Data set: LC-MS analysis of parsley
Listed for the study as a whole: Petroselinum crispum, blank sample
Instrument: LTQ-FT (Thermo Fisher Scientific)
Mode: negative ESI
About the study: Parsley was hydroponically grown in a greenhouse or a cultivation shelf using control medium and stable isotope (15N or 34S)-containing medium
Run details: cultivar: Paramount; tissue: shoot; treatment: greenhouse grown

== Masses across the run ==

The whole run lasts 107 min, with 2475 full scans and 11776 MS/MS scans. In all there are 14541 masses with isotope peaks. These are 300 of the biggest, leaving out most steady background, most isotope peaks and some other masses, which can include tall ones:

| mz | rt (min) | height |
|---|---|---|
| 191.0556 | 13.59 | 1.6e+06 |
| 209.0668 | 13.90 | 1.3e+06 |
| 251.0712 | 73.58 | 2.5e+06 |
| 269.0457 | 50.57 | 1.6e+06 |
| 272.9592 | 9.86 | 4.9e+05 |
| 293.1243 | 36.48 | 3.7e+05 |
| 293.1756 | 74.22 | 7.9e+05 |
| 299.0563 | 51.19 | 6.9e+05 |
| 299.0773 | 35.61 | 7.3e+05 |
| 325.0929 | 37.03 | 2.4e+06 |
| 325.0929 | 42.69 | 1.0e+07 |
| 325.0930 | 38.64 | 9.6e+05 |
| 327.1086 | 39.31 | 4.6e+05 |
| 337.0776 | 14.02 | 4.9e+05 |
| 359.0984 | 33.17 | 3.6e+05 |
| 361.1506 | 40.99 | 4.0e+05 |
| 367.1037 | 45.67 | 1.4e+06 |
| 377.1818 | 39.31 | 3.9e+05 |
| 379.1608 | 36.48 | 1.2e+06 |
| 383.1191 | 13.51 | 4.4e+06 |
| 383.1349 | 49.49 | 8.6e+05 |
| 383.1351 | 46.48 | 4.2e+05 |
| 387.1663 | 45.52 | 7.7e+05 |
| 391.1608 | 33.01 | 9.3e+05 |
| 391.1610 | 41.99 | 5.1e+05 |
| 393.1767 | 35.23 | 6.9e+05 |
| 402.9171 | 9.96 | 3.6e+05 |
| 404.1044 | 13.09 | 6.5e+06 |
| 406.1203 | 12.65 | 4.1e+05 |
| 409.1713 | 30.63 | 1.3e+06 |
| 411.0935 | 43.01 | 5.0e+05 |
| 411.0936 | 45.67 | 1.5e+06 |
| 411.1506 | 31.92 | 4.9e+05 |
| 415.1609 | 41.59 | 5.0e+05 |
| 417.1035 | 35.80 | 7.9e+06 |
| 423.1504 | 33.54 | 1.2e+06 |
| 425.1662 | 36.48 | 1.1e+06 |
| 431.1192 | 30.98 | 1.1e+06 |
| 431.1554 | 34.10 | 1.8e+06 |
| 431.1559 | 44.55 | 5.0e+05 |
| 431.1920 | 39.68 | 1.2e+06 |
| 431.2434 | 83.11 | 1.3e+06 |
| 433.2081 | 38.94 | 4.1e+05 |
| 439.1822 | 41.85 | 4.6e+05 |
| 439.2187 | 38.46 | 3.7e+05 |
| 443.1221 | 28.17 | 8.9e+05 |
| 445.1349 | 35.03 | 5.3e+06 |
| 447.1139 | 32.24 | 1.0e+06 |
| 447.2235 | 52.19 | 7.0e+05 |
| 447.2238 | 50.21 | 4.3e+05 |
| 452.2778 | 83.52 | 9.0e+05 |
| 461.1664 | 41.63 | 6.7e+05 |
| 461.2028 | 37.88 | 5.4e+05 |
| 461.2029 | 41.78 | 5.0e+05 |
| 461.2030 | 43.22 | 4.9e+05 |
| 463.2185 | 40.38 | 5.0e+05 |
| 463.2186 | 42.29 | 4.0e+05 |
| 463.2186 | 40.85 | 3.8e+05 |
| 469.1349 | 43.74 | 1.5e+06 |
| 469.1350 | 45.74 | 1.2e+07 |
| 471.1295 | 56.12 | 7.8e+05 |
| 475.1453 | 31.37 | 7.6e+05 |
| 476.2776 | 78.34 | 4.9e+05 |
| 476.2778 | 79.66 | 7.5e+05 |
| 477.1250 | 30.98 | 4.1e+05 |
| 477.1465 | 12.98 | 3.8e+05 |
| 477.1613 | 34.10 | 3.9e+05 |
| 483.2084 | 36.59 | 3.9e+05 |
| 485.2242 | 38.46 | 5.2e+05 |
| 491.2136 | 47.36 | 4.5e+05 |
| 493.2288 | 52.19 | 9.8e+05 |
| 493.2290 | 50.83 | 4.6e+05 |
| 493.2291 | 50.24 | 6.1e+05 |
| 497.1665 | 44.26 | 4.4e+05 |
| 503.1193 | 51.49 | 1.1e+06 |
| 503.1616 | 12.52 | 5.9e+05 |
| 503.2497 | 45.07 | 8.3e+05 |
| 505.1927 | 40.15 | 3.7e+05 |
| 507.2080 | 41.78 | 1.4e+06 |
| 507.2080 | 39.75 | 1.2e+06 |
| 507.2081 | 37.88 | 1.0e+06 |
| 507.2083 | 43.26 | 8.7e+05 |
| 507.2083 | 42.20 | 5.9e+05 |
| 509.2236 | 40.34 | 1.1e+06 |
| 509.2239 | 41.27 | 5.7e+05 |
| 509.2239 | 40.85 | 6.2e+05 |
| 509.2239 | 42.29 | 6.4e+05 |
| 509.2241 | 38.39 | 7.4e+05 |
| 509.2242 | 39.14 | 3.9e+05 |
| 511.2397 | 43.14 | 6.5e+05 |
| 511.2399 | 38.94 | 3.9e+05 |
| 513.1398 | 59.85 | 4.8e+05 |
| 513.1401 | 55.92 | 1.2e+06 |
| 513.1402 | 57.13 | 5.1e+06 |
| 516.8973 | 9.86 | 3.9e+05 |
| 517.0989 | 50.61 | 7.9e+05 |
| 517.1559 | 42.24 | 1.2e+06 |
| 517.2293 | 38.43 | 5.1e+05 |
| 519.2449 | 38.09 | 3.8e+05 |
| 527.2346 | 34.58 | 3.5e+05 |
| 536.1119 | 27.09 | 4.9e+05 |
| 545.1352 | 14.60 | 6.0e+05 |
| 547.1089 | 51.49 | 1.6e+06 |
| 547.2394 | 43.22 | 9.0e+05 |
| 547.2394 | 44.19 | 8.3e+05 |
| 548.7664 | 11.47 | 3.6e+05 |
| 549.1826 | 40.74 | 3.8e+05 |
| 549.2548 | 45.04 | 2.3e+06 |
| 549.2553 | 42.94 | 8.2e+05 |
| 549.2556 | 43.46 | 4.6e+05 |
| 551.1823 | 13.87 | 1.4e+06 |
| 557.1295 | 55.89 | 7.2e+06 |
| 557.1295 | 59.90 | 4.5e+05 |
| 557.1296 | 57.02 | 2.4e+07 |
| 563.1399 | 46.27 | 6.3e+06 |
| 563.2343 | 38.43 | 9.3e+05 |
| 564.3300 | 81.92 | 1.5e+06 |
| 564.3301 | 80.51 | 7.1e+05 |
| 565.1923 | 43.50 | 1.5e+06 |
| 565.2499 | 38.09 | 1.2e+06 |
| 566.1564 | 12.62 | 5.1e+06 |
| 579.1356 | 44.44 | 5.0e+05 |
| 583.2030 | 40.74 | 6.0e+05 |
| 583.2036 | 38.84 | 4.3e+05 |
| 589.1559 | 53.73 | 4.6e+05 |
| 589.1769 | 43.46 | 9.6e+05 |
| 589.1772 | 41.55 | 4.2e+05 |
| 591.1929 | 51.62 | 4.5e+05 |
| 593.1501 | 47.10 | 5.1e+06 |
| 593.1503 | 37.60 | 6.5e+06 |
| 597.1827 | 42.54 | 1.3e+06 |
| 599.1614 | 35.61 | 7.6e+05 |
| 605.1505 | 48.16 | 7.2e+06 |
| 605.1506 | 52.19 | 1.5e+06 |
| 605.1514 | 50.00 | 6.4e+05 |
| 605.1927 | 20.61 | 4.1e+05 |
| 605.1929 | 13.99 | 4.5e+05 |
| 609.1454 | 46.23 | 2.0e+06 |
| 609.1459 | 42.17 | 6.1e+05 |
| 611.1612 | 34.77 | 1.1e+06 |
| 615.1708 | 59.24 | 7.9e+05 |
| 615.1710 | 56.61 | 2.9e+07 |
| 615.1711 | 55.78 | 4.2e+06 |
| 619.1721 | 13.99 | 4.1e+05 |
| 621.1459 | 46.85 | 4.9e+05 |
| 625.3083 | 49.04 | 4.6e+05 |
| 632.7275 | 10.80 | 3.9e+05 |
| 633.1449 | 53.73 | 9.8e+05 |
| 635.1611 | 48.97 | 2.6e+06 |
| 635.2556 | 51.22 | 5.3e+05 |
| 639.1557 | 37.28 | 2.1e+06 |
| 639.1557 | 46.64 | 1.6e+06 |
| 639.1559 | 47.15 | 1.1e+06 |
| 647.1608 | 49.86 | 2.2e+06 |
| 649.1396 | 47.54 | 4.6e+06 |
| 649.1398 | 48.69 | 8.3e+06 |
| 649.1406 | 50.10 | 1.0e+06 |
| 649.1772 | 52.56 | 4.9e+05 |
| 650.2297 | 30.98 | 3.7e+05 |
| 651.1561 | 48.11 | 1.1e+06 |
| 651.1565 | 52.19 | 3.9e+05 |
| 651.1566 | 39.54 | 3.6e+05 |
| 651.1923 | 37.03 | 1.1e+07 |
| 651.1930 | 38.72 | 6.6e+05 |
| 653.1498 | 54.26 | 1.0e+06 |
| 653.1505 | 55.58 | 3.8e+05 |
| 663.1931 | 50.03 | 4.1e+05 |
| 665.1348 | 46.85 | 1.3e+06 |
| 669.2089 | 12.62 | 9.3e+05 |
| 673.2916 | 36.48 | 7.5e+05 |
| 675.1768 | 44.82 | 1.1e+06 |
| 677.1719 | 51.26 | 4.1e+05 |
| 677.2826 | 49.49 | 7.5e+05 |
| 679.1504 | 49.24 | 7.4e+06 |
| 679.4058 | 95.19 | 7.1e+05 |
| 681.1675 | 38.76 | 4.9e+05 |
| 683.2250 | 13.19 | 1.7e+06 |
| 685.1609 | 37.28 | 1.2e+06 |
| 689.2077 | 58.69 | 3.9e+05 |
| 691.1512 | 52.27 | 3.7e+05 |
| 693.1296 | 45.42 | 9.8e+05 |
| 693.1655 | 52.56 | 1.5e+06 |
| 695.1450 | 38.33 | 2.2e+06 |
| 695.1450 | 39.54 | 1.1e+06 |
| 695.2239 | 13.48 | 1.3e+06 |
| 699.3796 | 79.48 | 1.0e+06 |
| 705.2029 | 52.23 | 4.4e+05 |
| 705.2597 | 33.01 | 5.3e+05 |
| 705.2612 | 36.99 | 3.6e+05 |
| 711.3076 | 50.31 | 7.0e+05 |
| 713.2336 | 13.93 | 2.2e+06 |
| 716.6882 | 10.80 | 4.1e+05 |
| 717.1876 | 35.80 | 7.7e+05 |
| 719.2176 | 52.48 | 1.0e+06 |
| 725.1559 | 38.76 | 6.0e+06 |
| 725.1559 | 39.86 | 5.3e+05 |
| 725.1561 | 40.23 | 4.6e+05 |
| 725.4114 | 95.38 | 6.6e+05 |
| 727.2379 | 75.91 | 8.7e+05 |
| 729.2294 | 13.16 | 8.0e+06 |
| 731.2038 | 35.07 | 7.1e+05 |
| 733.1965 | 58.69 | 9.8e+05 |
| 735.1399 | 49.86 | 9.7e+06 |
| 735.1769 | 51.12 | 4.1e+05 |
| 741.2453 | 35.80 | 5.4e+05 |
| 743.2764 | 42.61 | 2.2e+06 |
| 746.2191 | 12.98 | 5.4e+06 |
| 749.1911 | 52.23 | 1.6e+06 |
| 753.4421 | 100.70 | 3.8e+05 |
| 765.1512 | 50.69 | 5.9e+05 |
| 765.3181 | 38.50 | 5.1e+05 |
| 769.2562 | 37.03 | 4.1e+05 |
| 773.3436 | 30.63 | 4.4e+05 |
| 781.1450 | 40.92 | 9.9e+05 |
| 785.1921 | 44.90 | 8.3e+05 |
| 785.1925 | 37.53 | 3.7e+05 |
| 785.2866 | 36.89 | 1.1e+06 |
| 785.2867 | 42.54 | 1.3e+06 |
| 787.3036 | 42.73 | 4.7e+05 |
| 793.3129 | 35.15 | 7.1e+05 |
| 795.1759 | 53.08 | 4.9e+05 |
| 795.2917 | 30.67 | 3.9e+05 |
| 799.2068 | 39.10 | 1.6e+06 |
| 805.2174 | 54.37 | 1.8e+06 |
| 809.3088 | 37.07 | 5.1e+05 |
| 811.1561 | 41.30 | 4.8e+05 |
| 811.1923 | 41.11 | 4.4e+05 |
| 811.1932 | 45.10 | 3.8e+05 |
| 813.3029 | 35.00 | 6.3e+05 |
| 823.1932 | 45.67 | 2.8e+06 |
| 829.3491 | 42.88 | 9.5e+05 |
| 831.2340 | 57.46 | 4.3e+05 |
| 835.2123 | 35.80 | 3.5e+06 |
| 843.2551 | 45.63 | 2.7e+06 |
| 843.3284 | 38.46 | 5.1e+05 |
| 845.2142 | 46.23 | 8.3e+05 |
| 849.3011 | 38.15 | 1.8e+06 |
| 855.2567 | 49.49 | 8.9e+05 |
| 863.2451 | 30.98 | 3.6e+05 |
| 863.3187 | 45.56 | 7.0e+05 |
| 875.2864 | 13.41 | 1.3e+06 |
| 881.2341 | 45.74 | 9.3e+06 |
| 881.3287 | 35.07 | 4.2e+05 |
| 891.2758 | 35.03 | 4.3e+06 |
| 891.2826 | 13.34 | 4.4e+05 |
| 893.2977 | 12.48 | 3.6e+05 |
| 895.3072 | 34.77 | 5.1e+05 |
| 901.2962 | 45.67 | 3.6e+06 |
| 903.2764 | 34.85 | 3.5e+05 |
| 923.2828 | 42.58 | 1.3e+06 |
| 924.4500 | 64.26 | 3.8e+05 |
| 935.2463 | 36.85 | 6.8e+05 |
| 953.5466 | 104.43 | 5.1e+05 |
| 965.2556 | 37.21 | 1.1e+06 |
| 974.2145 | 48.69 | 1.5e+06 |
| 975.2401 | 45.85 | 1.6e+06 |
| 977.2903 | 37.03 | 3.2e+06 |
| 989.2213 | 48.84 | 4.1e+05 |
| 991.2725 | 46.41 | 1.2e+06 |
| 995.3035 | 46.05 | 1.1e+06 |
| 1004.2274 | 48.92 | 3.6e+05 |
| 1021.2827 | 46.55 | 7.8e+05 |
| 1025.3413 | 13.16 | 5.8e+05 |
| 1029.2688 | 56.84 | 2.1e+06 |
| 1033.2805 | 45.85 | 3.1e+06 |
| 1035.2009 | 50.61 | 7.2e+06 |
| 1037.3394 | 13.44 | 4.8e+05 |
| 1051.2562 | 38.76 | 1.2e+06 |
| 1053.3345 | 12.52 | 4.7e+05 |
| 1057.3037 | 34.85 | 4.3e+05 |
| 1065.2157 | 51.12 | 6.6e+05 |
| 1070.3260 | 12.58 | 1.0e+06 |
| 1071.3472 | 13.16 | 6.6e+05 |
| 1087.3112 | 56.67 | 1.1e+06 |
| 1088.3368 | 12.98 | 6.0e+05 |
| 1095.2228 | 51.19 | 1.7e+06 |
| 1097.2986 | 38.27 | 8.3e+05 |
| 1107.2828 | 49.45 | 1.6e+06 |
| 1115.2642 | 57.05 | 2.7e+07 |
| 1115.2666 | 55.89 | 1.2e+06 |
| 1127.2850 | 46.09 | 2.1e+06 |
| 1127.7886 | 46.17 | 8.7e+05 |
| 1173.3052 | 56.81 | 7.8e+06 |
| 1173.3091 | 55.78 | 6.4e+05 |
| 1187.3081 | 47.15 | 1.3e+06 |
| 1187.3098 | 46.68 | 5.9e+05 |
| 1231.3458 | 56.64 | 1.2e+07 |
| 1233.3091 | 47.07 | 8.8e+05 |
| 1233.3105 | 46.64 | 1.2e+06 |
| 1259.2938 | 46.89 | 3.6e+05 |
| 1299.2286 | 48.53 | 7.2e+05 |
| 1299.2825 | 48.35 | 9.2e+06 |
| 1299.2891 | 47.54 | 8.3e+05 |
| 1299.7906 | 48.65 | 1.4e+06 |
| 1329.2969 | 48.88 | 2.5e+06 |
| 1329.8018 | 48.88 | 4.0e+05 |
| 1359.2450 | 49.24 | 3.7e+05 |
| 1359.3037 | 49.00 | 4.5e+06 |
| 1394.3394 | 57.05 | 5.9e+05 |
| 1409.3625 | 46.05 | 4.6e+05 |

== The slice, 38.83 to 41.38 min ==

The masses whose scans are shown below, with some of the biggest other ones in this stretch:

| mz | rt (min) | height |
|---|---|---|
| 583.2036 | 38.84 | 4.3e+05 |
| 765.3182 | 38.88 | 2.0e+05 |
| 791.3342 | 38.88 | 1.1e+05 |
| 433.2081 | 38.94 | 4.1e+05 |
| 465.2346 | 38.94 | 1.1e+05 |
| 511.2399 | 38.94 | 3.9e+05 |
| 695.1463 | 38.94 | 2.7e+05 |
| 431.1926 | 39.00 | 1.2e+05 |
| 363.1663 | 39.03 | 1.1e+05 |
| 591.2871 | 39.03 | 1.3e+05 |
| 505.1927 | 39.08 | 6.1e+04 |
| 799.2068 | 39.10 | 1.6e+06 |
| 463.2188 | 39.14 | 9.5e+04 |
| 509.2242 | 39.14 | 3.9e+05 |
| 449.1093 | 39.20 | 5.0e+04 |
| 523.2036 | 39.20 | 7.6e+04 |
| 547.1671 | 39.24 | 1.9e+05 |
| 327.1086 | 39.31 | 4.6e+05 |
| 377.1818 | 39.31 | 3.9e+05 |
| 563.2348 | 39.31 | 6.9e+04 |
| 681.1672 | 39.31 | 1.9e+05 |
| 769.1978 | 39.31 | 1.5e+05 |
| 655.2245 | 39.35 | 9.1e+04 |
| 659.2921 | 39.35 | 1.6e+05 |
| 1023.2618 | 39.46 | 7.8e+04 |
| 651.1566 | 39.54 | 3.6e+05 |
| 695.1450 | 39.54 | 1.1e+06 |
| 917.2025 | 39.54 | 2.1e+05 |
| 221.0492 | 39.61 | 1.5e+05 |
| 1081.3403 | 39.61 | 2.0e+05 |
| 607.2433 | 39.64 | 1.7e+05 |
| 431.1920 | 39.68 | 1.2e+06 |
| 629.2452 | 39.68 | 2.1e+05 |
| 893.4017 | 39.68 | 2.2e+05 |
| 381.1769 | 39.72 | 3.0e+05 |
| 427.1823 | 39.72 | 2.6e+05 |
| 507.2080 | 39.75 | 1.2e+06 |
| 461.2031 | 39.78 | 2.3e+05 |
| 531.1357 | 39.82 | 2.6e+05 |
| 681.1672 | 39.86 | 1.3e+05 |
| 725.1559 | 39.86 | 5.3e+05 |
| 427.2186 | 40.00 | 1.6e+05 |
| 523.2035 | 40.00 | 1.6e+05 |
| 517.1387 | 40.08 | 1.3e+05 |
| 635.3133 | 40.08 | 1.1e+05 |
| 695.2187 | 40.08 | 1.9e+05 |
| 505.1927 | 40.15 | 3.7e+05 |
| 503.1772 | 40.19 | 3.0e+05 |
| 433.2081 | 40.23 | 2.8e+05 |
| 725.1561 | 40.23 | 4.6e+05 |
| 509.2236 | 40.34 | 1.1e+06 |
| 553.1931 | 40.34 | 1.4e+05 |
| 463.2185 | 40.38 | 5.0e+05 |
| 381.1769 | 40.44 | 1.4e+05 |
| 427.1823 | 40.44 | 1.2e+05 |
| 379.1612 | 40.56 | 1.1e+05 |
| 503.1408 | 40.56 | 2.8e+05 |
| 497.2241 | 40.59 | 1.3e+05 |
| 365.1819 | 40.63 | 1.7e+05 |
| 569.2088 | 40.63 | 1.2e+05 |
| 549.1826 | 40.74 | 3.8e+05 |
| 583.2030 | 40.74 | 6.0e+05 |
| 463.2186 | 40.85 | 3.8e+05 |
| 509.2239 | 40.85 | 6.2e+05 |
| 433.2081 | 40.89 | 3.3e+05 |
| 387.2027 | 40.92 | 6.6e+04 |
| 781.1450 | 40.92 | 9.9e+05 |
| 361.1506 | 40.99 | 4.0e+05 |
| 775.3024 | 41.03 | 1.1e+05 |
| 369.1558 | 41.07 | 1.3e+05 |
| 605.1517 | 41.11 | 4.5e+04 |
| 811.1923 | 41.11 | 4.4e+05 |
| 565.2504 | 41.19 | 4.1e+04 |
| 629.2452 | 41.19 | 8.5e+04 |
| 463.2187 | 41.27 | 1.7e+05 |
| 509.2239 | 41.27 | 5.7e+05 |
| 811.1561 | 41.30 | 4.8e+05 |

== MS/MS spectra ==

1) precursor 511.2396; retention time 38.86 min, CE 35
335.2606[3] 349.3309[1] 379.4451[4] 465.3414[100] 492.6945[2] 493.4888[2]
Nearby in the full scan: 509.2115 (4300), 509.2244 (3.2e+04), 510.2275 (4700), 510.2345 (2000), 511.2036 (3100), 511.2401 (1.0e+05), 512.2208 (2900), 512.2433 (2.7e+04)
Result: Ion formula probably C22H39O13-. This scan alone may not settle the call. Some main peaks are unassigned, so the spectrum may be mixed.

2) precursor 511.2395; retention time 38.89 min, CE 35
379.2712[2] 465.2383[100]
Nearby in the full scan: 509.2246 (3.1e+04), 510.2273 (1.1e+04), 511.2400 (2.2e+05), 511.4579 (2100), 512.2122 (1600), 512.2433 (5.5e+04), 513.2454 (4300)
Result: Ion formula C22H39O13-; adduct and structure open. This scan alone may not settle the call.

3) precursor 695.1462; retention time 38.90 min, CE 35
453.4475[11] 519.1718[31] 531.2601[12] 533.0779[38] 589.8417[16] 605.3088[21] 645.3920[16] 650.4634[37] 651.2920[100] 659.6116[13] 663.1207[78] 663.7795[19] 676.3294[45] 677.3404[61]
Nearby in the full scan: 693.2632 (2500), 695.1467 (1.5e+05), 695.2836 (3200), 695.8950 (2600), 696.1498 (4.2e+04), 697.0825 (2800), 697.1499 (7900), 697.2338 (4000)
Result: Ion formula probably C30H31O19-. Some main peaks are unassigned, so the spectrum may be mixed.

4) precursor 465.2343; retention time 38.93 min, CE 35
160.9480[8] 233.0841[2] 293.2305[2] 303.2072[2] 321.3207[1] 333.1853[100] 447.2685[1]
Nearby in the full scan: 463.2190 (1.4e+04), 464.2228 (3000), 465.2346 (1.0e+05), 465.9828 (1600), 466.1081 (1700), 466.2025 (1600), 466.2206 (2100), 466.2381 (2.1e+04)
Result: Ion formula C21H37O11-; adduct and structure open. Another ion of the same compound would help confirm this. Some main peaks are unassigned, so the spectrum may be mixed.

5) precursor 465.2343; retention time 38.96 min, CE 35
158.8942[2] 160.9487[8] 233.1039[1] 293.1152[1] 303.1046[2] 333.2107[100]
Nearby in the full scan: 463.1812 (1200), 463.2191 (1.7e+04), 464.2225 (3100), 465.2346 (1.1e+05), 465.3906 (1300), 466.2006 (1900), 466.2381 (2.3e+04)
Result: Ion formula C21H37O11-; adduct and structure open. Another ion of the same compound would help confirm this.

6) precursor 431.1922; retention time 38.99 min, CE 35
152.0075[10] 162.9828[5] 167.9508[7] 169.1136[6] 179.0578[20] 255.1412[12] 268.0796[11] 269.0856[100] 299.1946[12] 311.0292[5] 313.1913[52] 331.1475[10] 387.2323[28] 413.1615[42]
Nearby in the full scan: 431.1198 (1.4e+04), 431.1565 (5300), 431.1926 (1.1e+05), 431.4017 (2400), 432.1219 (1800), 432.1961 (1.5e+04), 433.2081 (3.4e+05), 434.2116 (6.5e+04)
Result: Ion formula probably C20H31O10-. This scan alone may not settle the call. Some main peaks are unassigned, so the spectrum may be mixed.

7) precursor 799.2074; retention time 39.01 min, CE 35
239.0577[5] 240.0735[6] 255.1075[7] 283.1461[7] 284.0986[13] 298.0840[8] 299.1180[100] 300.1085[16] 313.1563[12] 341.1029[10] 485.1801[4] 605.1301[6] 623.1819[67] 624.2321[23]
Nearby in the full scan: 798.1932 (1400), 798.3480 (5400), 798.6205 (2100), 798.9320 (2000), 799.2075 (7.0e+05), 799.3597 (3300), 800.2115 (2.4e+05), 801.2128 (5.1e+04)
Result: Ion formula probably C38H39O19-. This scan alone may not settle the call. Some main peaks are unassigned, so the spectrum may be mixed.

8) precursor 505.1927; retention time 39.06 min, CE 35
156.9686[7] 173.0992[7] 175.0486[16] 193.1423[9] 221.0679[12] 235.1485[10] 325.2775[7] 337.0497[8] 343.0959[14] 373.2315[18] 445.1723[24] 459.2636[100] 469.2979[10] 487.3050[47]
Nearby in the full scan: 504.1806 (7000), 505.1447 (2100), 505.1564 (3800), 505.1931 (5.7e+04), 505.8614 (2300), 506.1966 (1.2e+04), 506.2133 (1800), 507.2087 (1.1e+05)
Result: Ion formula probably C22H33O13-. Some main peaks are unassigned, so the spectrum may be mixed.

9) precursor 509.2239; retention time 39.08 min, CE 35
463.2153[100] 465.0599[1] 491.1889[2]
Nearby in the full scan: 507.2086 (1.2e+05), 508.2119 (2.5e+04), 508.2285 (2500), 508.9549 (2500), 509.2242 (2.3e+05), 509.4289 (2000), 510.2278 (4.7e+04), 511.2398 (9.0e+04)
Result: Ion formula probably C22H37O13-. This scan alone may not settle the call.

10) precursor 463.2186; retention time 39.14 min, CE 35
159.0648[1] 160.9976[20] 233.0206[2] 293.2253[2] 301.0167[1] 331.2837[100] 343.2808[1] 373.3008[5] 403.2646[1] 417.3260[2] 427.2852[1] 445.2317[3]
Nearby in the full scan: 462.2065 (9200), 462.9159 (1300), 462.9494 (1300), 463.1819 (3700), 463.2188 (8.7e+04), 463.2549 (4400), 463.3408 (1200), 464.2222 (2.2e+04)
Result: Ion formula probably C21H35O11-. Another ion of the same compound would help confirm this. Some main peaks are unassigned, so the spectrum may be mixed.

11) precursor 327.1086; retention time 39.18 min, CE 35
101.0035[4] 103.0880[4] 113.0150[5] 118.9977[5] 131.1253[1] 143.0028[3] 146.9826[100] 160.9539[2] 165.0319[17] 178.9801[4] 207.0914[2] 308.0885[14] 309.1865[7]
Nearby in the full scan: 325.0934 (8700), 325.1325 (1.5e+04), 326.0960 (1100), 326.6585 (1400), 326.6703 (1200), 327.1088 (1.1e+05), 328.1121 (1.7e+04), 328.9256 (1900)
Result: Ion formula probably C15H19O8-. This scan alone may not settle the call. Some main peaks are unassigned, so the spectrum may be mixed.

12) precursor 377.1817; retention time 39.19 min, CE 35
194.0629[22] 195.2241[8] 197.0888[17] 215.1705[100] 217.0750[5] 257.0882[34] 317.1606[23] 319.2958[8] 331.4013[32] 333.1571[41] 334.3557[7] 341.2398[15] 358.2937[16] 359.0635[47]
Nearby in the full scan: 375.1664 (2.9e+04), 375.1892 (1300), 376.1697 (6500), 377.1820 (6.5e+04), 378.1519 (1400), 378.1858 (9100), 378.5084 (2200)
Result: Ion formula probably C17H29O9-.

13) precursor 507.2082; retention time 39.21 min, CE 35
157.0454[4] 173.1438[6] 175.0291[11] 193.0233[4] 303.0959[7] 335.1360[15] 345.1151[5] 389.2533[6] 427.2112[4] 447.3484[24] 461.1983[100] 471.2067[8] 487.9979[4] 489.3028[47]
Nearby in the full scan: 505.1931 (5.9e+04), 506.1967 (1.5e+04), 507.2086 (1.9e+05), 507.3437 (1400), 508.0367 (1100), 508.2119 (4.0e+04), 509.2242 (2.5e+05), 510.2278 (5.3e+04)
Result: Ion formula C22H35O13-; adduct and structure open.

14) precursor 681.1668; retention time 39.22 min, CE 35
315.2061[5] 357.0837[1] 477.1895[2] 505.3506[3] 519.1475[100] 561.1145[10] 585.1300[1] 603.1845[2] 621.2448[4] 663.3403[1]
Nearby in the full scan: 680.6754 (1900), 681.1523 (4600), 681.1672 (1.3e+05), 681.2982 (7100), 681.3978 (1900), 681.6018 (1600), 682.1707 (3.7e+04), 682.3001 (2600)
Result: Ion formula probably C30H33O18-. This scan alone may not settle the call.

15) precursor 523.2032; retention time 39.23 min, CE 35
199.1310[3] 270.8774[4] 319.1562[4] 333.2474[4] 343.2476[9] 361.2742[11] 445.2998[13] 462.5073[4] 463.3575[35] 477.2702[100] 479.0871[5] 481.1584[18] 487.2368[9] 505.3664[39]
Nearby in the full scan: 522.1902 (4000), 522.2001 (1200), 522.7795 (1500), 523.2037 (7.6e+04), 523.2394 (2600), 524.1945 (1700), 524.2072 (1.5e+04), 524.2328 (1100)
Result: Ion formula probably C22H35O14-. Another ion of the same compound would help confirm this. Some main peaks are unassigned, so the spectrum may be mixed.

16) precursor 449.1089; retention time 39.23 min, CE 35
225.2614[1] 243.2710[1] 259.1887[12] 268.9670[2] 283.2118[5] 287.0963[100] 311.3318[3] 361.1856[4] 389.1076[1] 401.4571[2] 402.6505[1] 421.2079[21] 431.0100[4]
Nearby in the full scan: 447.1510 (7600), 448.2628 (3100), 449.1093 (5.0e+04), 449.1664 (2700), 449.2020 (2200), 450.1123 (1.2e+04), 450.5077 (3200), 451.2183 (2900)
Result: Ion formula probably C21H21O11-.

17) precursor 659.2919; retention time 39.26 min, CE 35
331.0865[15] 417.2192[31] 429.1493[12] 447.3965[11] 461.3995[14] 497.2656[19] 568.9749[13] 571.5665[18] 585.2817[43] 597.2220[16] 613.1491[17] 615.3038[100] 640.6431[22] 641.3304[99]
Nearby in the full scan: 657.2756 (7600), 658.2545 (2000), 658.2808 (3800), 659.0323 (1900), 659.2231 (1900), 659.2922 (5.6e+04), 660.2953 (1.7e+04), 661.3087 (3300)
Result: Ion formula probably C31H47O15-. Some main peaks are unassigned, so the spectrum may be mixed.

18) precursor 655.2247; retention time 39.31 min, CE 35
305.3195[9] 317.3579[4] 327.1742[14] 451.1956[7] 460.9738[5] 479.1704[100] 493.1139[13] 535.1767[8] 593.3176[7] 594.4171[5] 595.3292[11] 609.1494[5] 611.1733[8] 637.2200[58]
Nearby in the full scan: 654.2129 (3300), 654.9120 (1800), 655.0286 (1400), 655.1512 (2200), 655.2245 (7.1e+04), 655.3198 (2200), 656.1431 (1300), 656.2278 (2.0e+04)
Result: Ion formula probably C30H39O16-. Confidence 0.54.
Peak assignments:
327.1742: C24H23O-
451.1956: C23H31O9-
479.1704: C27H27O8-

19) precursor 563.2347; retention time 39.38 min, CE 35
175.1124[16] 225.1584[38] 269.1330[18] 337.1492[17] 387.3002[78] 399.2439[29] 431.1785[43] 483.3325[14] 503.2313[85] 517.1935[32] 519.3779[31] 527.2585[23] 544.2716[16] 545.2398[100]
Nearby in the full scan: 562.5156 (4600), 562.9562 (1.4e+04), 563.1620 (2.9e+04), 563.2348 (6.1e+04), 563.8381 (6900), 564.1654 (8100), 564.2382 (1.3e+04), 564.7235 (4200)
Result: Mass differences fit HCl to 527.2585, C2H6O to 517.1935. Formula: undetermined. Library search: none.

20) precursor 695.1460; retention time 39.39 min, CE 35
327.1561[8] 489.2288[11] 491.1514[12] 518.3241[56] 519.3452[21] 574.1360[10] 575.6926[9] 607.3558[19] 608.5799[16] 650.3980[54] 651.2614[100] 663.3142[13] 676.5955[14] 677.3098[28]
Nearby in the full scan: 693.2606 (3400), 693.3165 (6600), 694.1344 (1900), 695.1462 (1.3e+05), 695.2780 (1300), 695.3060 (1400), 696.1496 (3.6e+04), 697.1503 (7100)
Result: Ion formula probably C30H31O19-. This scan alone may not settle the call. Some main peaks are unassigned, so the spectrum may be mixed.

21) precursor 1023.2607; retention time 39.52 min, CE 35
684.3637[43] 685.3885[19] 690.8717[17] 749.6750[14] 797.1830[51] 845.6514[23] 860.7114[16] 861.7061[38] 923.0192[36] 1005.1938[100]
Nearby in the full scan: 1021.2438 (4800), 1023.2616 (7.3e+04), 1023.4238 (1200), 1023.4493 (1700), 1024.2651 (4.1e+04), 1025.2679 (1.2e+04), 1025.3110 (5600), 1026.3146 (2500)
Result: Ion formula probably C45H51O27-. Some main peaks are unassigned, so the spectrum may be mixed.

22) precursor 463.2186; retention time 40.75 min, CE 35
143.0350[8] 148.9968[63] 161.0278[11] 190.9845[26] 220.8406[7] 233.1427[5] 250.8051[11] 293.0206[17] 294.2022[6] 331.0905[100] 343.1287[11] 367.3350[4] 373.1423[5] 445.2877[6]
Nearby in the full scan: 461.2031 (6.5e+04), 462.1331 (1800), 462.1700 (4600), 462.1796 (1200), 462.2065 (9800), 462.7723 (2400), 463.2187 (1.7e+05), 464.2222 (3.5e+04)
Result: Ion formula probably C21H35O11-. This scan alone may not settle the call. Some main peaks are unassigned, so the spectrum may be mixed.

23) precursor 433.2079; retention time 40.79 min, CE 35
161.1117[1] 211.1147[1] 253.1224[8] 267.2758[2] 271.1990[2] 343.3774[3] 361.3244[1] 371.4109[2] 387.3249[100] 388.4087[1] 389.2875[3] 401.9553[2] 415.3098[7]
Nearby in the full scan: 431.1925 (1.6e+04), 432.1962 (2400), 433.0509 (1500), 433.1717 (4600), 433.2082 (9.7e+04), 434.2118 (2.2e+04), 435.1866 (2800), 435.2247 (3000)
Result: Ion formula C20H33O10-; adduct and structure open. This scan alone may not settle the call. Some main peaks are unassigned, so the spectrum may be mixed.

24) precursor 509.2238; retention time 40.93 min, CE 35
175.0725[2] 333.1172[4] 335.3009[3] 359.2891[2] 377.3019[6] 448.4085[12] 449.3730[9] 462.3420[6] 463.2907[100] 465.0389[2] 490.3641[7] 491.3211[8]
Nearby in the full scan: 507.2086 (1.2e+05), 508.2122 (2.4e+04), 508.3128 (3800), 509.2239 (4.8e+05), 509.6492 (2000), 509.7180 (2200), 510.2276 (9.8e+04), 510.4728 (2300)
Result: Ion formula probably C22H37O13-. Another ion of the same compound would help confirm this. Some main peaks are unassigned, so the spectrum may be mixed.

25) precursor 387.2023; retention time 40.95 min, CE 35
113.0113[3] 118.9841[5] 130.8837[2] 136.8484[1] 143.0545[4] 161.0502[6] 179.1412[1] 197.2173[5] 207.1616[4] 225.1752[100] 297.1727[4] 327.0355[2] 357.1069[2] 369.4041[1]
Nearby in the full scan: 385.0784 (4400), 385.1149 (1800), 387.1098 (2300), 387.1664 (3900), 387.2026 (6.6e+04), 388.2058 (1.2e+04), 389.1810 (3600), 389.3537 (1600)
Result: Ion formula probably C19H31O8-. Another ion of the same compound would help confirm this. Some main peaks are unassigned, so the spectrum may be mixed.

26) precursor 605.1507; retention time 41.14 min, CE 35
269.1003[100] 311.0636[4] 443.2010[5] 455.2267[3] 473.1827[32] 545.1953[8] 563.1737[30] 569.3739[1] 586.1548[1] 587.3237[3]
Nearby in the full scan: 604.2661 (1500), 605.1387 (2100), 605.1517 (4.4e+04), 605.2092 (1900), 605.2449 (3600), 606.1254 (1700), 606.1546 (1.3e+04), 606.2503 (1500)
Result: Ion formula probably C28H29O15-. This scan alone may not settle the call. Some main peaks are unassigned, so the spectrum may be mixed.

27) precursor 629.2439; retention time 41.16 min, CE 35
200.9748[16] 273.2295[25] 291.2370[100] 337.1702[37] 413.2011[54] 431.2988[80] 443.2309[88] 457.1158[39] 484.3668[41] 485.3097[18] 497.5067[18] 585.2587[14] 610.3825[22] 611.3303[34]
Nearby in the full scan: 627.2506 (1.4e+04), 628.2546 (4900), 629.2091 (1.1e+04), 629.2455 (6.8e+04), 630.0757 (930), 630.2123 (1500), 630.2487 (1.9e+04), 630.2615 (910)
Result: Ion formula probably C29H41O15-. This scan alone may not settle the call. Some main peaks are unassigned, so the spectrum may be mixed.

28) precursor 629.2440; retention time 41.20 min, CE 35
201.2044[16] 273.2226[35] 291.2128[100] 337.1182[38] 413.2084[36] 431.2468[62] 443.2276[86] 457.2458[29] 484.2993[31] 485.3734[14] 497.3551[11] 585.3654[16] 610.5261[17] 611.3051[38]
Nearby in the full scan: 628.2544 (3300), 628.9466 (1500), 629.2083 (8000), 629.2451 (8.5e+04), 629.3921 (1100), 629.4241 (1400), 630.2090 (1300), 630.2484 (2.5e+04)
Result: Ion formula probably C29H41O15-. This scan alone may not settle the call.

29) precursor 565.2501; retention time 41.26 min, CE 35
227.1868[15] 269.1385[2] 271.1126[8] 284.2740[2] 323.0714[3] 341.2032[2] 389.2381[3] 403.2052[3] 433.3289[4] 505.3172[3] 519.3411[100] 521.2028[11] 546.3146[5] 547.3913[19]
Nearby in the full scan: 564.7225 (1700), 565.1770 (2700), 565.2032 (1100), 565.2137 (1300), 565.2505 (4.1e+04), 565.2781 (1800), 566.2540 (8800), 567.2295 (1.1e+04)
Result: Ion formula probably C25H41O14-. Another ion of the same compound would help confirm this. Some main peaks are unassigned, so the spectrum may be mixed.

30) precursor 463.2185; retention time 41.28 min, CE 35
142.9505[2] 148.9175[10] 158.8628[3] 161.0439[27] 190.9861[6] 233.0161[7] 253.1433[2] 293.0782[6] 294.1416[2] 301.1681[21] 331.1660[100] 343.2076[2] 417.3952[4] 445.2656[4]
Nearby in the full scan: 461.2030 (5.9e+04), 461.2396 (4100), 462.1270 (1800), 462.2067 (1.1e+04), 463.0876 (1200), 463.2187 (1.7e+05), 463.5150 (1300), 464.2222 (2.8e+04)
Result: Ion formula probably C21H35O11-. This scan alone may not settle the call. Some main peaks are unassigned, so the spectrum may be mixed.

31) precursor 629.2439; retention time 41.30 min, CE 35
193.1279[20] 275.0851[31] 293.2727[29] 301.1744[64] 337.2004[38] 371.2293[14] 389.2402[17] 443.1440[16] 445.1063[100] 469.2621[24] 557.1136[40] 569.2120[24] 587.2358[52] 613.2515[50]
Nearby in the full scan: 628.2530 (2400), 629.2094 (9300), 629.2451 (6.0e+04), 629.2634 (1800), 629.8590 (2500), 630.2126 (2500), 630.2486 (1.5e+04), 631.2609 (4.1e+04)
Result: Ion formula probably C29H41O15-. This scan alone may not settle the call. Some main peaks are unassigned, so the spectrum may be mixed.

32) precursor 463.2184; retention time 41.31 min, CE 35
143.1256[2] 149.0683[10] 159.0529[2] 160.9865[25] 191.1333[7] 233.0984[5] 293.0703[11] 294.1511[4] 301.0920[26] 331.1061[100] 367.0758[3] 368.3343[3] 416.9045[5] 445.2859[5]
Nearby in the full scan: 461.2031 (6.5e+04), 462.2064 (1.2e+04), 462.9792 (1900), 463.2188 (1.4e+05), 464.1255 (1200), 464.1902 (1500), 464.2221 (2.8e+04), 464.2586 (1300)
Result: Ion formula probably C21H35O11-. This scan alone may not settle the call.

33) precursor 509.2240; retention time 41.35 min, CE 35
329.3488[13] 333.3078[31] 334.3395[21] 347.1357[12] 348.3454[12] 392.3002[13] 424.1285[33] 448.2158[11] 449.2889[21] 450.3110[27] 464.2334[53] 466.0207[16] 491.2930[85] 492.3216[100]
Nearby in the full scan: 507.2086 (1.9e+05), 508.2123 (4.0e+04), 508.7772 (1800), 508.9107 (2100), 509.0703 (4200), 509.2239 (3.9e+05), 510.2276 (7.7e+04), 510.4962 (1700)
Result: Ion formula probably C22H37O13-. This scan alone may not settle the call. Some main peaks are unassigned, so the spectrum may be mixed.

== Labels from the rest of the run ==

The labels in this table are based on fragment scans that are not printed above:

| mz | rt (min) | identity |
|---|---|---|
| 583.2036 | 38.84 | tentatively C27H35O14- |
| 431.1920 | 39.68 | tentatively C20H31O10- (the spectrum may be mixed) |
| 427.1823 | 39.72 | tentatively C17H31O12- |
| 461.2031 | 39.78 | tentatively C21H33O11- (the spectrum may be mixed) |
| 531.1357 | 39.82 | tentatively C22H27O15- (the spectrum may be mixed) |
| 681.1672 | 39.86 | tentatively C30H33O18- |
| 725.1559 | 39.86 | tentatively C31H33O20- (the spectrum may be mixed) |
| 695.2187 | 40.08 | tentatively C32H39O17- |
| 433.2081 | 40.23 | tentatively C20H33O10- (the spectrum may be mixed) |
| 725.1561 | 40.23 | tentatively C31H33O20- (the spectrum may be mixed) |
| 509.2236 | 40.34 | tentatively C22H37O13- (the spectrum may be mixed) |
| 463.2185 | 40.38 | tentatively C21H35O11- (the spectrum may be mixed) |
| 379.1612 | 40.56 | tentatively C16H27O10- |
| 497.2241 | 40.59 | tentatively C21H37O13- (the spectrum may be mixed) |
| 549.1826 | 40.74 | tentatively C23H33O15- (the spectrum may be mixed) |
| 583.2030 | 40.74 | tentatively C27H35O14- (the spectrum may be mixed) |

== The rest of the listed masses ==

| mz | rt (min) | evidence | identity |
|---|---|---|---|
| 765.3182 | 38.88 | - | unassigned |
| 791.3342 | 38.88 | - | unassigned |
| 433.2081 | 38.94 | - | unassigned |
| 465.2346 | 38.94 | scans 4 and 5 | probably C21H37O11- (the spectrum may be mixed) |
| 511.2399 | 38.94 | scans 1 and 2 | tentatively C22H39O13- (the spectrum may be mixed) |
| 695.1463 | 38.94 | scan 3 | tentatively C30H31O19- (the spectrum may be mixed) |
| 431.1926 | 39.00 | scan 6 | tentatively C20H31O10- (the spectrum may be mixed) |
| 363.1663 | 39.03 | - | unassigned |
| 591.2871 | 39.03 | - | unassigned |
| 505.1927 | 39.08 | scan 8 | tentatively C22H33O13- (the spectrum may be mixed) |
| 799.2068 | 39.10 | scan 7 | tentatively C38H39O19- (the spectrum may be mixed) |
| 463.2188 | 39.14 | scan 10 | tentatively C21H35O11- (the spectrum may be mixed) |
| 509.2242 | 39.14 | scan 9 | tentatively C22H37O13- |
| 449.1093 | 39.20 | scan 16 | tentatively C21H21O11- |
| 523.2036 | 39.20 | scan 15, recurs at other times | tentatively C22H35O14- (the spectrum may be mixed) (perhaps background, or a peak's tail) |
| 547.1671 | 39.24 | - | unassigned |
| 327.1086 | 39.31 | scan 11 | tentatively C15H19O8- (the spectrum may be mixed) |
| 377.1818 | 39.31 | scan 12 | tentatively C17H29O9- |
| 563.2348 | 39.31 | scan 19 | unassigned |
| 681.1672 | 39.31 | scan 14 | tentatively C30H33O18- |
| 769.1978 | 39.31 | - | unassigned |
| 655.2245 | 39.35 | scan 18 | tentatively C30H39O16- |
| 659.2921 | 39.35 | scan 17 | tentatively C31H47O15- (the spectrum may be mixed) |
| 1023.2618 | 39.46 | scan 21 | tentatively C45H51O27- (the spectrum may be mixed) |
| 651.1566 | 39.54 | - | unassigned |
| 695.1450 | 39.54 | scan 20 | tentatively C30H31O19- (the spectrum may be mixed) |
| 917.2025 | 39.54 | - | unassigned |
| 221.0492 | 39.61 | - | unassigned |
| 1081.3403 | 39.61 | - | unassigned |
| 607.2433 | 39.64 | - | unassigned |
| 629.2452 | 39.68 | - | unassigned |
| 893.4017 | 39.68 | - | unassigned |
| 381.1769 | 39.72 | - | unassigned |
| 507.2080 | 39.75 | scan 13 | probably C22H35O13- |
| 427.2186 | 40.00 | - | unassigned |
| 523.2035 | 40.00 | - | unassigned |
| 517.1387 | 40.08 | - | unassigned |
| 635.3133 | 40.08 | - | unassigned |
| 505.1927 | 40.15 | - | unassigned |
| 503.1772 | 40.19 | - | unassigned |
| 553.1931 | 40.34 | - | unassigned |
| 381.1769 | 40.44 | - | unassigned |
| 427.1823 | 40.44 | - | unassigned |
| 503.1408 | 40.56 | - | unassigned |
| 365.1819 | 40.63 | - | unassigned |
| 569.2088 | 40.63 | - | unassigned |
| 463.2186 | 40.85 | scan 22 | tentatively C21H35O11- (the spectrum may be mixed) |
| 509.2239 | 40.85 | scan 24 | tentatively C22H37O13- (the spectrum may be mixed) |
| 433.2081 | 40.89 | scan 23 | probably C20H33O10- (the spectrum may be mixed) |
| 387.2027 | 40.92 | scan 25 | tentatively C19H31O8- (the spectrum may be mixed) |
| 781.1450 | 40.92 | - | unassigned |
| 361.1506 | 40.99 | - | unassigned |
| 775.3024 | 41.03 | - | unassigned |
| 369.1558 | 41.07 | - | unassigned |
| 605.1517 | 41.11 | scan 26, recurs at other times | tentatively C28H29O15- (the spectrum may be mixed) (perhaps background, or a peak's tail) |
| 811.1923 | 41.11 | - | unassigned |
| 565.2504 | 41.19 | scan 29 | tentatively C25H41O14- (the spectrum may be mixed) |
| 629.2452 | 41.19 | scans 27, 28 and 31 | tentatively C29H41O15- (the spectrum may be mixed) |
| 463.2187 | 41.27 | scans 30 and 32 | tentatively C21H35O11- (the spectrum may be mixed) |
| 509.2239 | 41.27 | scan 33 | tentatively C22H37O13- (the spectrum may be mixed) |
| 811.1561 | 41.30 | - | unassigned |